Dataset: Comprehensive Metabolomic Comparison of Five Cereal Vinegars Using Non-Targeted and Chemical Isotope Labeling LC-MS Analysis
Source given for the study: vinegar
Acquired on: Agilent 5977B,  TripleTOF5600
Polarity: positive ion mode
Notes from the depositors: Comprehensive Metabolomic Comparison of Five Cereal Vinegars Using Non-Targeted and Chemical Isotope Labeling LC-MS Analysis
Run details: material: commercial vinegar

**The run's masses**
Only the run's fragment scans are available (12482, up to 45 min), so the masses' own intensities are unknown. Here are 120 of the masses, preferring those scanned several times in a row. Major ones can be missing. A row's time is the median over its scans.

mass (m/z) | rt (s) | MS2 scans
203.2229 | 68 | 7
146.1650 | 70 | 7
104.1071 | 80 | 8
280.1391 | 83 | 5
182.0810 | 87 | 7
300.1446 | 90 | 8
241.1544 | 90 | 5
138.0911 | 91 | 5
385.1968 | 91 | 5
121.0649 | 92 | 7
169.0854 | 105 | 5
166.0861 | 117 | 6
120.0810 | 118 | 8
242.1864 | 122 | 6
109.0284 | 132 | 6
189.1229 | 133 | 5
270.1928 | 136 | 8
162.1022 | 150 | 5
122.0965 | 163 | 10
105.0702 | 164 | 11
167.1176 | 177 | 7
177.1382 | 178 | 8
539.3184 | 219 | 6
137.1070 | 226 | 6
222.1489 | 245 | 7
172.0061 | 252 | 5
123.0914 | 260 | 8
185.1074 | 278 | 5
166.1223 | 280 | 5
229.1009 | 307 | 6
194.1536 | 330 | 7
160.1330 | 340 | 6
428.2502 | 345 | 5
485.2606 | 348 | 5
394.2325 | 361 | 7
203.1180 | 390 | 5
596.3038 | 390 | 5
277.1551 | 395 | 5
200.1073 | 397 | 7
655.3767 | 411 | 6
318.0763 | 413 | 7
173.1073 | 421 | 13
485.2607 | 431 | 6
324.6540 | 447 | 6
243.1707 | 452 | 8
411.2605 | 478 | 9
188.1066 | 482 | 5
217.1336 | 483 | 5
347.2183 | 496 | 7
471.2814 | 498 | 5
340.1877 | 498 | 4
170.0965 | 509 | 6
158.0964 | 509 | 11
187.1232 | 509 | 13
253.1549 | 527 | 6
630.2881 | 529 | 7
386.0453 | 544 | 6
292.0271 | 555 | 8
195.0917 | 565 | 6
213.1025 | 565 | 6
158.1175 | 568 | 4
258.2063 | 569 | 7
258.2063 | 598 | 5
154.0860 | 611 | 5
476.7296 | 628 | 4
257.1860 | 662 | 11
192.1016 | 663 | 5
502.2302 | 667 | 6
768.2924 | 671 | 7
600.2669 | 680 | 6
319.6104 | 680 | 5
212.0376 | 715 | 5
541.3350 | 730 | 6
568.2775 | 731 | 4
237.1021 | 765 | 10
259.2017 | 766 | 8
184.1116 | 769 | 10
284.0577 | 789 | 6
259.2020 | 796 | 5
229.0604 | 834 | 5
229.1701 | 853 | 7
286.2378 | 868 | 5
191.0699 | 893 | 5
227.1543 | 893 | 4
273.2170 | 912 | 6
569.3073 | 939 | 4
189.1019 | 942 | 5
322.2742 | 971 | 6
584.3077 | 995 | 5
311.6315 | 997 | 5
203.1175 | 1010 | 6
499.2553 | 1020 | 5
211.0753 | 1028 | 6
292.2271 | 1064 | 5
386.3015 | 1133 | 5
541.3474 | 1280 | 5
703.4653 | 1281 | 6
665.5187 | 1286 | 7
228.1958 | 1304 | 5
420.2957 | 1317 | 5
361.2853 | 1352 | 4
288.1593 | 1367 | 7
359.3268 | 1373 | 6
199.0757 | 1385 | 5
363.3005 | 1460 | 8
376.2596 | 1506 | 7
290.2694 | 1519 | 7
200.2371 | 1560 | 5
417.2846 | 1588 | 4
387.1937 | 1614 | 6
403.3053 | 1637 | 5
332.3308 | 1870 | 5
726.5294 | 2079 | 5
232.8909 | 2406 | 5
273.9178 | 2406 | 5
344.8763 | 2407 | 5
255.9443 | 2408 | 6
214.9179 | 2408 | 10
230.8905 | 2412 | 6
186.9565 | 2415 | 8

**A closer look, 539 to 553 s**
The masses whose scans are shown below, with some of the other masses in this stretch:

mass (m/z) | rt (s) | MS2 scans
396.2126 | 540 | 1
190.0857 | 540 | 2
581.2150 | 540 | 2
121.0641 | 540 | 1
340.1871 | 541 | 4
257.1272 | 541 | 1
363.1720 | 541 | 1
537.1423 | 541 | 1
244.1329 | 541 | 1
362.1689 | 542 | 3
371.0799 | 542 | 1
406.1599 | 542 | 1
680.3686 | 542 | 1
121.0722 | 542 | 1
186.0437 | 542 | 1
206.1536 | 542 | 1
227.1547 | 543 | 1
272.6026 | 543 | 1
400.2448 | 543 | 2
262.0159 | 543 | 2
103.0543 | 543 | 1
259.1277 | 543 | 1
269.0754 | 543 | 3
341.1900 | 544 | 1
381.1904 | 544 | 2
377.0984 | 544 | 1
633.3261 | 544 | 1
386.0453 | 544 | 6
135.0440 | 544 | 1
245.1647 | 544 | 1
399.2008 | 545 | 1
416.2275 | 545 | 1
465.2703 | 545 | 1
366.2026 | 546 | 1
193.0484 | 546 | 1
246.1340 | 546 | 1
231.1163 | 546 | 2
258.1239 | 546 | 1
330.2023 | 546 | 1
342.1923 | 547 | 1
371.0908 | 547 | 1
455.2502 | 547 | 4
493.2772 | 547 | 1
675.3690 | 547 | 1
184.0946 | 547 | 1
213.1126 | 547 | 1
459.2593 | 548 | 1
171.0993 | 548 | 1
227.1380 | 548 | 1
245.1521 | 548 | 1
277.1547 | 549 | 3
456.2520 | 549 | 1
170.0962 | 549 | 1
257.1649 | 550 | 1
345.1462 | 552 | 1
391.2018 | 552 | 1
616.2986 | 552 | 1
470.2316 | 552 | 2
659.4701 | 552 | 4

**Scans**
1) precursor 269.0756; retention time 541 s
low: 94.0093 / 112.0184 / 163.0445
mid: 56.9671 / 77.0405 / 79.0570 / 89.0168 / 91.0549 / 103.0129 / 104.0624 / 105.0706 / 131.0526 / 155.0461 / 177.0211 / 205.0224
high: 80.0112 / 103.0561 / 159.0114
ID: By mass alone: 91.0549 C7H7+.

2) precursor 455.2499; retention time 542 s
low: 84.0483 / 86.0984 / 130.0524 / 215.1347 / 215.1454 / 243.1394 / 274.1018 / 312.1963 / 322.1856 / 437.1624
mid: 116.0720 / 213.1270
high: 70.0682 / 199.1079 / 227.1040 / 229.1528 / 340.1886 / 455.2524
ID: C21H35N4O7+; most likely C21H34N4O7 as [M+H]+. No structure assigned. Class: Polypeptides.
Fragment ions: 116.0720: C5H10NO2+; 199.1079: C9H15N2O3+; 213.1270: C15H17O+; 227.1040: C10H15N2O4+; 340.1886: C16H26N3O5+ loss of C5H9NO2; 455.2524: C21H35N4O7+ precursor
Structure candidates for C21H34N4O7 [M+H]+, most likely first: CCC(C)C(NC(=O)C(CCC(=O)O)NC(=O)C1CCCN1)C(=O)N1CCCC1C(=O)O (in silico) (0.07); CC(C)CC(NC(=O)C(CCC(=O)O)NC(=O)C1CCCN1)C(=O)N1CCCC1C(=O)O (in silico) (0.04); not listed (0.89)

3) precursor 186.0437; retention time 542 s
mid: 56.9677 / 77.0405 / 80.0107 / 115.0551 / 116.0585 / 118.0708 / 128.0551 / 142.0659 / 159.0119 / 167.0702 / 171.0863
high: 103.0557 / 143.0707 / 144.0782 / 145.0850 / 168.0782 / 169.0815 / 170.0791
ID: Not annotated.

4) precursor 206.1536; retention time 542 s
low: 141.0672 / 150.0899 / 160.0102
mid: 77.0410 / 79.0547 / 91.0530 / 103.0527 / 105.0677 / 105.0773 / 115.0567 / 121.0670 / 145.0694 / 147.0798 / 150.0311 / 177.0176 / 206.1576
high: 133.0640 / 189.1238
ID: Composition C13H20NO+; not identified further.

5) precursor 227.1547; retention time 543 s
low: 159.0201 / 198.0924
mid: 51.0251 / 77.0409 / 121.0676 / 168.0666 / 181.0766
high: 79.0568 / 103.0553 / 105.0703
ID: Best ion formula, uncertain: C15H19N2+. This spectrum alone may not be enough to confirm it.
Fragment ions: 103.0553: C8H7+ loss of C7H12N2; 105.0703: C8H9+ loss of C7H10N2
Structure candidates for C15H19N2 [M]+, most likely first: 4-(dimethylamino)-1-[(3-methylphenyl)methyl]pyridin-1-ium, Cc1cccc(C[n+]2ccc(N(C)C)cc2)c1 (0.27); Cc1ccccc1C[n+]1ccc(N(C)C)cc1 (0.24); not listed (0.49)

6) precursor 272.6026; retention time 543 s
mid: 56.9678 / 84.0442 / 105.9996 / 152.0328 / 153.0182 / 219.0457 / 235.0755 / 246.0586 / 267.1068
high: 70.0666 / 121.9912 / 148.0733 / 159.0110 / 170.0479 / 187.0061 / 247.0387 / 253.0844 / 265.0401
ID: Not annotated.

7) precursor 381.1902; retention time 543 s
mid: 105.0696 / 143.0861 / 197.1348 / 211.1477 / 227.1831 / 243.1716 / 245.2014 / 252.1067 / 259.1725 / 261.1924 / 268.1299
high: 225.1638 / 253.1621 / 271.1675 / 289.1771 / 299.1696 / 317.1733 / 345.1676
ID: Best ion formula, uncertain: C20H29O7+. This scan alone may not settle the call.

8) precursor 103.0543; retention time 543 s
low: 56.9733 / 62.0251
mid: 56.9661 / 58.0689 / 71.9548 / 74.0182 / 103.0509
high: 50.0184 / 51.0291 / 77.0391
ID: Composition C8H7+; not identified further. This ion alone may not settle the call. Some main peaks are unassigned, so the spectrum may be mixed.

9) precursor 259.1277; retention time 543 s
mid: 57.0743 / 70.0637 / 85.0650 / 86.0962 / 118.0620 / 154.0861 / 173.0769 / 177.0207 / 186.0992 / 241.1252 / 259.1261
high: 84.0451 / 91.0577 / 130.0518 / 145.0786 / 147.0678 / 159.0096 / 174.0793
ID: Best ion formula, uncertain: C14H16N3O2+. What was isolated is the M+1 isotope of that ion.

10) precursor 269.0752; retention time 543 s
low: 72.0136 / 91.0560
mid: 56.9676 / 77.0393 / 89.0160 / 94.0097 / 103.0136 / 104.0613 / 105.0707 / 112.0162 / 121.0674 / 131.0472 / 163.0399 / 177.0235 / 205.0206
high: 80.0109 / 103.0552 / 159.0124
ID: By mass alone: 105.0707 C8H9+, 103.0552 C8H7+, 77.0393 C6H5+.

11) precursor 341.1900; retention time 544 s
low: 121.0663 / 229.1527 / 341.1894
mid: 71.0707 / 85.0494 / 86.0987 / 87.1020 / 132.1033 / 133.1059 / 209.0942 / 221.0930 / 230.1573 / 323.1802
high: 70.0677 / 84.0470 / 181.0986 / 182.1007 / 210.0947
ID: Composition C16H26N3O5+; not identified further. What was isolated is the M+1 isotope of that ion.

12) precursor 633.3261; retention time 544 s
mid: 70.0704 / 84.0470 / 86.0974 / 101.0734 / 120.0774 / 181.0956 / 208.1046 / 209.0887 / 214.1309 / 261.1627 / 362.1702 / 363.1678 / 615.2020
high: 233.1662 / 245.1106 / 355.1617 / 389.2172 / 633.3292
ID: C30H45N6O9+; most likely C30H44N6O9 as [M+H]+. No structure assigned. Class: Polypeptides.
Fragment ions: 86.0974: C5H12N+; 120.0774: C3H10N3O2+; 208.1046: C5H14N5O4+; 209.0887: C5H13N4O5+; 214.1309: C8H16N5O2+; 233.1662: C14H21N2O+; 245.1106: C5H17N4O7+; 261.1627: C20H21+; 355.1617: C15H23N4O6+; 633.3292: C30H45N6O9+ precursor
Structure candidates for C30H44N6O9 [M+H]+, most likely first: CC(C)CC(NC(=O)C(N)Cc1ccccc1)C(=O)NC(CCC(N)=O)C(=O)N1CCCC1C(=O)NC(CCC(=O)O)C(=O)O (in silico) (0.10); CCC(C)C(NC(=O)C(N)Cc1ccccc1)C(=O)NC(CCC(N)=O)C(=O)N1CCCC1C(=O)NC(CCC(=O)O)C(=O)O (in silico) (0.03); not listed (0.87)

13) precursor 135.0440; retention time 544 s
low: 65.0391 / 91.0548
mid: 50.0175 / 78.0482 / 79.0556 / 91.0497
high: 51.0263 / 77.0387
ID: C8H7O2+; most likely C8H6O2 as [M+H]+. No structure assigned.
Fragment ions: 65.0391: C5H5+ loss of C3H2O2; 77.0387: C6H5+ loss of C2H2O2; 79.0556: C6H7+ loss of C2O2

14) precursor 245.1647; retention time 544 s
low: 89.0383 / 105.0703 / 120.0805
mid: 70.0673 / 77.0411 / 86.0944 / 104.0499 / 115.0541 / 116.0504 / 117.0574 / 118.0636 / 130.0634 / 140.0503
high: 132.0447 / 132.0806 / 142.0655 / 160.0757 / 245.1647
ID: C15H21N2O+; most likely C15H20N2O as [M+H]+. No structure assigned.
Fragment ions: 104.0499: C7H6N+ loss of C8H15NO; 105.0703: C8H9+ loss of C7H12N2O; 115.0541: C9H7+ loss of C6H14N2O; 116.0504: C8H6N+ loss of C7H15NO; 117.0574: C8H7N+•; 120.0805: C8H10N+ loss of C7H11NO; 132.0447: C8H6NO+ loss of C7H15N; 132.0806: C9H10N+ loss of C6H11NO; 142.0655: C10H8N+ loss of C5H13NO; 160.0757: C10H10NO+ loss of C5H11N; 245.1647: C15H21N2O+ precursor
Structure candidates for C15H20N2O [M+H]+, most likely first: 2'-(2-methylpropyl)spiro[1H-indole-3,3'-pyrrolidine]-2-one, CC(C)CC1NCCC12C(=O)Nc1ccccc12 (in silico) (0.08); 2'-tert-butylspiro[1H-indole-3,3'-pyrrolidine]-2-one, CC(C)(C)C1NCCC12C(=O)Nc1ccccc12 (0.06); not listed (0.86)

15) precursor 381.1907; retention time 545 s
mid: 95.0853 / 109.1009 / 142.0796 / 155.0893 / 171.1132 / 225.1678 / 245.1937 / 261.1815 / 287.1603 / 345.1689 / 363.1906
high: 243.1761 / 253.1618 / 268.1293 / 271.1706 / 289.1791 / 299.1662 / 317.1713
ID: Neutral losses: 2 H2O to 345.1689. By mass alone: 109.1009 C8H13+, 95.0853 C7H11+.

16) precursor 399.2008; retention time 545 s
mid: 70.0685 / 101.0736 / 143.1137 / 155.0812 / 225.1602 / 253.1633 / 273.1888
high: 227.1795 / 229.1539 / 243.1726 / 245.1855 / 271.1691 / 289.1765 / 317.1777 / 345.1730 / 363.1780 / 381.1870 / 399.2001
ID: No confident match or formula.

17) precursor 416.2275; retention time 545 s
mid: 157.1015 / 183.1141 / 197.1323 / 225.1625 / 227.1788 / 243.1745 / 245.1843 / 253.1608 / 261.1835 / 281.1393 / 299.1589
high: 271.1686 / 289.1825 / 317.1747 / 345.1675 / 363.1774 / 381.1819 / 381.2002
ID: Best ion formula, uncertain: C20H34NO8+.
Fragment ions: 157.1015: C12H13+; 197.1323: C15H17+; 227.1788: C17H23+; 243.1745: C17H23O+; 253.1608: C18H21O+; 271.1686: C18H23O2+; 281.1393: C15H21O5+ loss of C5H13NO3; 289.1825: C18H25O3+; 317.1747: C19H25O4+

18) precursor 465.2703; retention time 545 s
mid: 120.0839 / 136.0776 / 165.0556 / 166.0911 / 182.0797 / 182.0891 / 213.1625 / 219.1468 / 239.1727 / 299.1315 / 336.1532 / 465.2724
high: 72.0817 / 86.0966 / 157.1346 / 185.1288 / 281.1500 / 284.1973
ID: C23H37N4O6+; most likely C23H36N4O6 as [M+H]+. No structure assigned. Class: Polypeptides.
Fragment ions: 72.0817: C4H10N+; 86.0966: C5H12N+; 157.1346: C8H17N2O+; 165.0556: C9H9O3+; 185.1288: C9H17N2O2+; 219.1468: C8H19N4O3+; 239.1727: C8H23N4O4+; 281.1500: C14H21N2O4+ loss of C9H16N2O2; 284.1973: C14H26N3O3+ loss of C9H11NO3; 465.2724: C23H37N4O6+ precursor

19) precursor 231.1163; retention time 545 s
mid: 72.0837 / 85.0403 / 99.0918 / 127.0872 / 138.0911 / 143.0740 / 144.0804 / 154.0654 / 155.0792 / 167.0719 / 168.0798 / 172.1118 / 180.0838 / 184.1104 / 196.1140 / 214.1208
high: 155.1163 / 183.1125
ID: Tentatively 3-(2-methylsulfanylethyl)-6-propan-2-ylpiperazine-2,5-dione, CSCCC1NC(=O)C(C(C)C)NC1=O or a related isomer (C10H18N2O2S, [M+H]+). This scan alone may not settle the call.
Fragment ions: 85.0403: C3H5N2O+ loss of C7H14OS; 99.0918: C5H11N2+ loss of C5H8O2S; 127.0872: C6H11N2O+ loss of C4H8OS; 138.0911: C8H12NO+ loss of C2H7NOS; 144.0804: C10H10N+; 183.1125: C9H15N2O2+ loss of CH4S

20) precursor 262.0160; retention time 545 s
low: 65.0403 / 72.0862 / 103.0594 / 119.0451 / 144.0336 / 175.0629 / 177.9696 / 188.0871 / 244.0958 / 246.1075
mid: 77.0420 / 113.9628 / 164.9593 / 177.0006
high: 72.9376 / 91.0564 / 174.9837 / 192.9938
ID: Reads as metal adduct ion.

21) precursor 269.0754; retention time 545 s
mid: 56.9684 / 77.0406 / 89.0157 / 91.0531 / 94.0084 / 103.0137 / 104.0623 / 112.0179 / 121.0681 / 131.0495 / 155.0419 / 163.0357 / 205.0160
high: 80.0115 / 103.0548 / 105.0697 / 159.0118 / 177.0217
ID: By mass alone: 103.0548 C8H7+.

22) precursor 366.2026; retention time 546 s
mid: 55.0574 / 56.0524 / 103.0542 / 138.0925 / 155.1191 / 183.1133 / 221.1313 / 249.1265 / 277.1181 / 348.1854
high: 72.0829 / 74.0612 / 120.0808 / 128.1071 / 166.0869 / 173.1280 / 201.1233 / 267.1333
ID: C18H28N3O5+; most likely C18H27N3O5 as [M+H]+. No structure assigned. Class: Polypeptides.
Fragment ions: 74.0612: C3H8NO+; 103.0542: C8H7+; 120.0808: C8H10N+; 128.1071: C7H14NO+; 138.0925: C8H12NO+; 155.1191: C8H15N2O+; 166.0869: C9H12NO2+; 173.1280: C8H17N2O2+ loss of C10H11NO3; 183.1133: C9H15N2O2+ loss of C9H13NO3; 201.1233: C9H17N2O3+ loss of C9H11NO2; 249.1265: C16H15N3+•; 267.1333: C13H19N2O4+ loss of C5H9NO; 277.1181: C14H17N2O4+ loss of C4H11NO
Structure candidates for C18H27N3O5 [M+H]+, most likely first: Val-Thr-Phe, CC(C)C(N)C(=O)NC(C(=O)NC(Cc1ccccc1)C(=O)O)C(C)O (0.44); not listed (0.56)

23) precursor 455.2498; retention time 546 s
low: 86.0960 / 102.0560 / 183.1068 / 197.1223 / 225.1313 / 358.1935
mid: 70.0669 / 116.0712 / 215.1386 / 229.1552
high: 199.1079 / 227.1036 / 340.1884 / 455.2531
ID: C21H35N4O7+; most likely C21H34N4O7 as [M+H]+. No structure assigned. Class: Polypeptides.
Fragment ions: 116.0712: C5H10NO2+; 199.1079: C9H15N2O3+; 215.1386: C10H19N2O3+; 227.1036: C10H15N2O4+; 229.1552: C11H21N2O3+; 340.1884: C16H26N3O5+ loss of C5H9NO2; 455.2531: C21H35N4O7+ precursor
Structure candidates for C21H34N4O7 [M+H]+, most likely first: CCC(C)C(NC(=O)C(CCC(=O)O)NC(=O)C1CCCN1)C(=O)N1CCCC1C(=O)O (in silico) (0.07); CC(C)CC(NC(=O)C(CCC(=O)O)NC(=O)C1CCCN1)C(=O)N1CCCC1C(=O)O (in silico) (0.04); not listed (0.89)

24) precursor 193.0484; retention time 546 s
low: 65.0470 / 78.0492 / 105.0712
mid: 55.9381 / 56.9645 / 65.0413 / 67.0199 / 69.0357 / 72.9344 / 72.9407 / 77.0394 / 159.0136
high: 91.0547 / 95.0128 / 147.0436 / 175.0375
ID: Best ion formula, uncertain: C10H9O4+. This spectrum alone may not be enough to confirm it.
Fragment ions: 77.0394: C6H5+ loss of C4H4O4; 91.0547: C7H7+ loss of C3H2O4; 95.0128: C5H3O2+ loss of C5H6O2; 147.0436: C9H7O2+ loss of CH2O2
Structure candidates for C10H8O4 [M+H]+, most likely first: furan-2-yl-[5-(hydroxymethyl)furan-2-yl]methanone, O=C(c1ccco1)c1ccc(CO)o1 (0.15); Furoin, O=C(c1ccco1)C(O)c1ccco1 (0.05); not listed (0.80)

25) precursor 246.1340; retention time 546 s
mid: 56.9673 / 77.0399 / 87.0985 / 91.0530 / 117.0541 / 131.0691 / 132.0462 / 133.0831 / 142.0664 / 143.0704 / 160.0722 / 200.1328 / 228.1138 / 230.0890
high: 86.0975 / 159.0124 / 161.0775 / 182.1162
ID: Best ion formula, uncertain: C11H20NO5+.

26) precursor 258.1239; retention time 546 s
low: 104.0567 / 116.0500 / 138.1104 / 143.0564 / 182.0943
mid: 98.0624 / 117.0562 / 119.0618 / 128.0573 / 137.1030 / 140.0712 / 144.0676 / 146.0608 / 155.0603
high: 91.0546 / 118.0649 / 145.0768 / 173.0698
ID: C14H16N3O2+; most likely C14H15N3O2 as [M+H]+. No structure assigned.
Fragment ions: 91.0546: C7H7+ loss of C7H9N3O2; 118.0649: C8H8N+ loss of C6H8N2O2; 119.0618: C7H7N2+ loss of C7H9NO2; 140.0712: C7H10NO2+ loss of C7H6N2; 145.0768: C9H9N2+ loss of C5H7NO2; 146.0608: C9H8NO+ loss of C5H8N2O; 155.0603: C10H7N2+ loss of C4H9NO2

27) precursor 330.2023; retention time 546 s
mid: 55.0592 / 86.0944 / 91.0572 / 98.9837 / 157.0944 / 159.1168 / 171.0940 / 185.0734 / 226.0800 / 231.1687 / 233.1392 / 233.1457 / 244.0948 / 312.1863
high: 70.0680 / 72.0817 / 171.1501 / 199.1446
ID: Best ion formula, uncertain: C15H28N3O5+. This scan alone may not settle the call.
Fragment ions: 72.0817: C4H10N+; 159.1168: C12H15+; 171.1501: C9H19N2O+ loss of C6H9NO4; 199.1446: C10H19N2O2+ loss of C5H9NO3; 233.1392: C11H21O5+ loss of C4H7N3; 244.0948: C9H14N3O5+ loss of C6H14

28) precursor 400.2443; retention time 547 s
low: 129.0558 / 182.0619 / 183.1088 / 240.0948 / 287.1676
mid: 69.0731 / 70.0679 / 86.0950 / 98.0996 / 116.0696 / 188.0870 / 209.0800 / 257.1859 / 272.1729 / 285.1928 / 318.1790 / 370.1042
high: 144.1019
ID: C19H34N3O6+; most likely C19H33N3O6 as [M+H]+. No structure assigned. Class: Carboxylic acids and derivatives.
Fragment ions: 129.0558: C6H9O3+; 144.1019: C7H14NO2+; 257.1859: C13H25N2O3+ loss of C6H9NO3

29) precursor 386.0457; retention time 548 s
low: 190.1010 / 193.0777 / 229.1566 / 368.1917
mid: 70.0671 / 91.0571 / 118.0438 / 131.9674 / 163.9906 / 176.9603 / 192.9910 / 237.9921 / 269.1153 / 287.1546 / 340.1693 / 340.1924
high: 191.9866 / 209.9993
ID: Ranked ion formulas (unconfirmed): C16H17ClNO6S+, score 0.12.

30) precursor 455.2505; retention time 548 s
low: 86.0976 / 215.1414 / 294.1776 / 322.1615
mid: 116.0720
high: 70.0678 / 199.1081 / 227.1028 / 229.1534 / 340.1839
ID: C21H35N4O7+; most likely C21H34N4O7 as [M+H]+. No structure assigned. Class: Polypeptides.
Fragment ions: 86.0976: C5H12N+; 116.0720: C5H10NO2+; 199.1081: C9H15N2O3+; 227.1028: C10H15N2O4+
Structure candidates for C21H34N4O7 [M+H]+, most likely first: CCC(C)C(NC(=O)C(CCC(=O)O)NC(=O)C1CCCN1)C(=O)N1CCCC1C(=O)O (in silico) (0.07); CC(C)CC(NC(=O)C(CCC(=O)O)NC(=O)C1CCCN1)C(=O)N1CCCC1C(=O)O (in silico) (0.04); not listed (0.89)

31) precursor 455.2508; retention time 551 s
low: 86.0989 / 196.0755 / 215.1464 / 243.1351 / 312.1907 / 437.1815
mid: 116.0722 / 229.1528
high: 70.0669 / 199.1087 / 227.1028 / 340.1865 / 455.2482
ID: C21H35N4O7+; most likely C21H34N4O7 as [M+H]+. No structure assigned. Class: Polypeptides.
Fragment ions: 199.1087: C9H15N2O3+; 227.1028: C10H15N2O4+; 340.1865: C16H26N3O5+ loss of C5H9NO2; 455.2482: C21H35N4O7+ precursor
Structure candidates for C21H34N4O7 [M+H]+, most likely first: CCC(C)C(NC(=O)C(CCC(=O)O)NC(=O)C1CCCN1)C(=O)N1CCCC1C(=O)O (in silico) (0.07); CC(C)CC(NC(=O)C(CCC(=O)O)NC(=O)C1CCCN1)C(=O)N1CCCC1C(=O)O (in silico) (0.04); not listed (0.89)

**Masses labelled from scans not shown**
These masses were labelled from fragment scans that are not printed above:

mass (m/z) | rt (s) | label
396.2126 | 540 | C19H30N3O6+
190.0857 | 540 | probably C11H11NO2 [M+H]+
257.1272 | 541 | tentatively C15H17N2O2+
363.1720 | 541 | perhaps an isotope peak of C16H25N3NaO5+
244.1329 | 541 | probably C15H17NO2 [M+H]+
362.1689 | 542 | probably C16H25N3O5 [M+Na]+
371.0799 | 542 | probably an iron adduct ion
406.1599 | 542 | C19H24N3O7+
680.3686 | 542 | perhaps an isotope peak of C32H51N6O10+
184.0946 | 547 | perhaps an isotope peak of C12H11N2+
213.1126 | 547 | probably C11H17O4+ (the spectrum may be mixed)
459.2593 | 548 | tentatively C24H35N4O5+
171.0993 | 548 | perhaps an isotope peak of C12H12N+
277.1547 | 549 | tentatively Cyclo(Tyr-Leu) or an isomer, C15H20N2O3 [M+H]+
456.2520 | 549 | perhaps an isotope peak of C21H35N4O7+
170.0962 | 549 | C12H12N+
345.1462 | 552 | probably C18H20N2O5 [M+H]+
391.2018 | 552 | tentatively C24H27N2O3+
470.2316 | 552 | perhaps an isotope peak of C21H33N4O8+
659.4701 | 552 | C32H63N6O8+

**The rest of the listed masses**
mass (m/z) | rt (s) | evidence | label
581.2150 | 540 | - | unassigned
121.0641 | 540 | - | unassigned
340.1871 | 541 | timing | probably [M+H]+ of the molecule that gives 362.1689 (C16H25N3O5)
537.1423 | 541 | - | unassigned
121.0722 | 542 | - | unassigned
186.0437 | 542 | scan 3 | unassigned
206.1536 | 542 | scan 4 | probably C13H20NO+
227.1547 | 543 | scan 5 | tentatively C15H19N2+
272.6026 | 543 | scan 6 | unassigned
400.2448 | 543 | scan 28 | probably C19H33N3O6 [M+H]+
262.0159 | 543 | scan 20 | probably a metal adduct ion
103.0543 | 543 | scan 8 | probably C8H7+ (the spectrum may be mixed)
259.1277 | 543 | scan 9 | perhaps an isotope peak of C14H16N3O2+
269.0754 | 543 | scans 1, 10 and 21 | unassigned
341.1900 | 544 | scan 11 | perhaps an isotope peak of C16H26N3O5+
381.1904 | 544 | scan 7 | tentatively C20H29O7+
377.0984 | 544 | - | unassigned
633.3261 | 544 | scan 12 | probably C30H44N6O9 [M+H]+
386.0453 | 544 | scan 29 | unassigned
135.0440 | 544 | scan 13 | probably C8H6O2 [M+H]+
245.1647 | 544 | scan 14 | probably C15H20N2O [M+H]+
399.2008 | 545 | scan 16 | unassigned
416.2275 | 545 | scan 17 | tentatively C20H34NO8+
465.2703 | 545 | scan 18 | probably C23H36N4O6 [M+H]+
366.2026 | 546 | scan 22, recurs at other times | probably C18H27N3O5 [M+H]+ (perhaps background, or a peak's tail)
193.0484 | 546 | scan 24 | tentatively C10H9O4+
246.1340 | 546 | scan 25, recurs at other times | tentatively C11H20NO5+ (perhaps background, or a peak's tail)
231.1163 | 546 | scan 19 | tentatively 3-(2-methylsulfanylethyl)-6-propan-2-ylpiperazine-2,5-dione or an isomer, C10H18N2O2S [M+H]+
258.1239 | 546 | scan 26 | probably C14H15N3O2 [M+H]+
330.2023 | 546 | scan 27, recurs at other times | tentatively C15H28N3O5+ (perhaps background, or a peak's tail)
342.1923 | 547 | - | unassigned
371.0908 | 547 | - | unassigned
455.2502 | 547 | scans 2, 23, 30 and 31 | probably C21H34N4O7 [M+H]+
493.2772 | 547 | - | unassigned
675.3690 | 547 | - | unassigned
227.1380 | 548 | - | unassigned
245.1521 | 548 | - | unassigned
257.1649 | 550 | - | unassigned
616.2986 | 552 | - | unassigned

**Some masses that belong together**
- At 542 s, 2 masses probably come from one molecule, C16H25N3O5: 362.1689 [M+Na]+ and 340.1871 [M+H]+.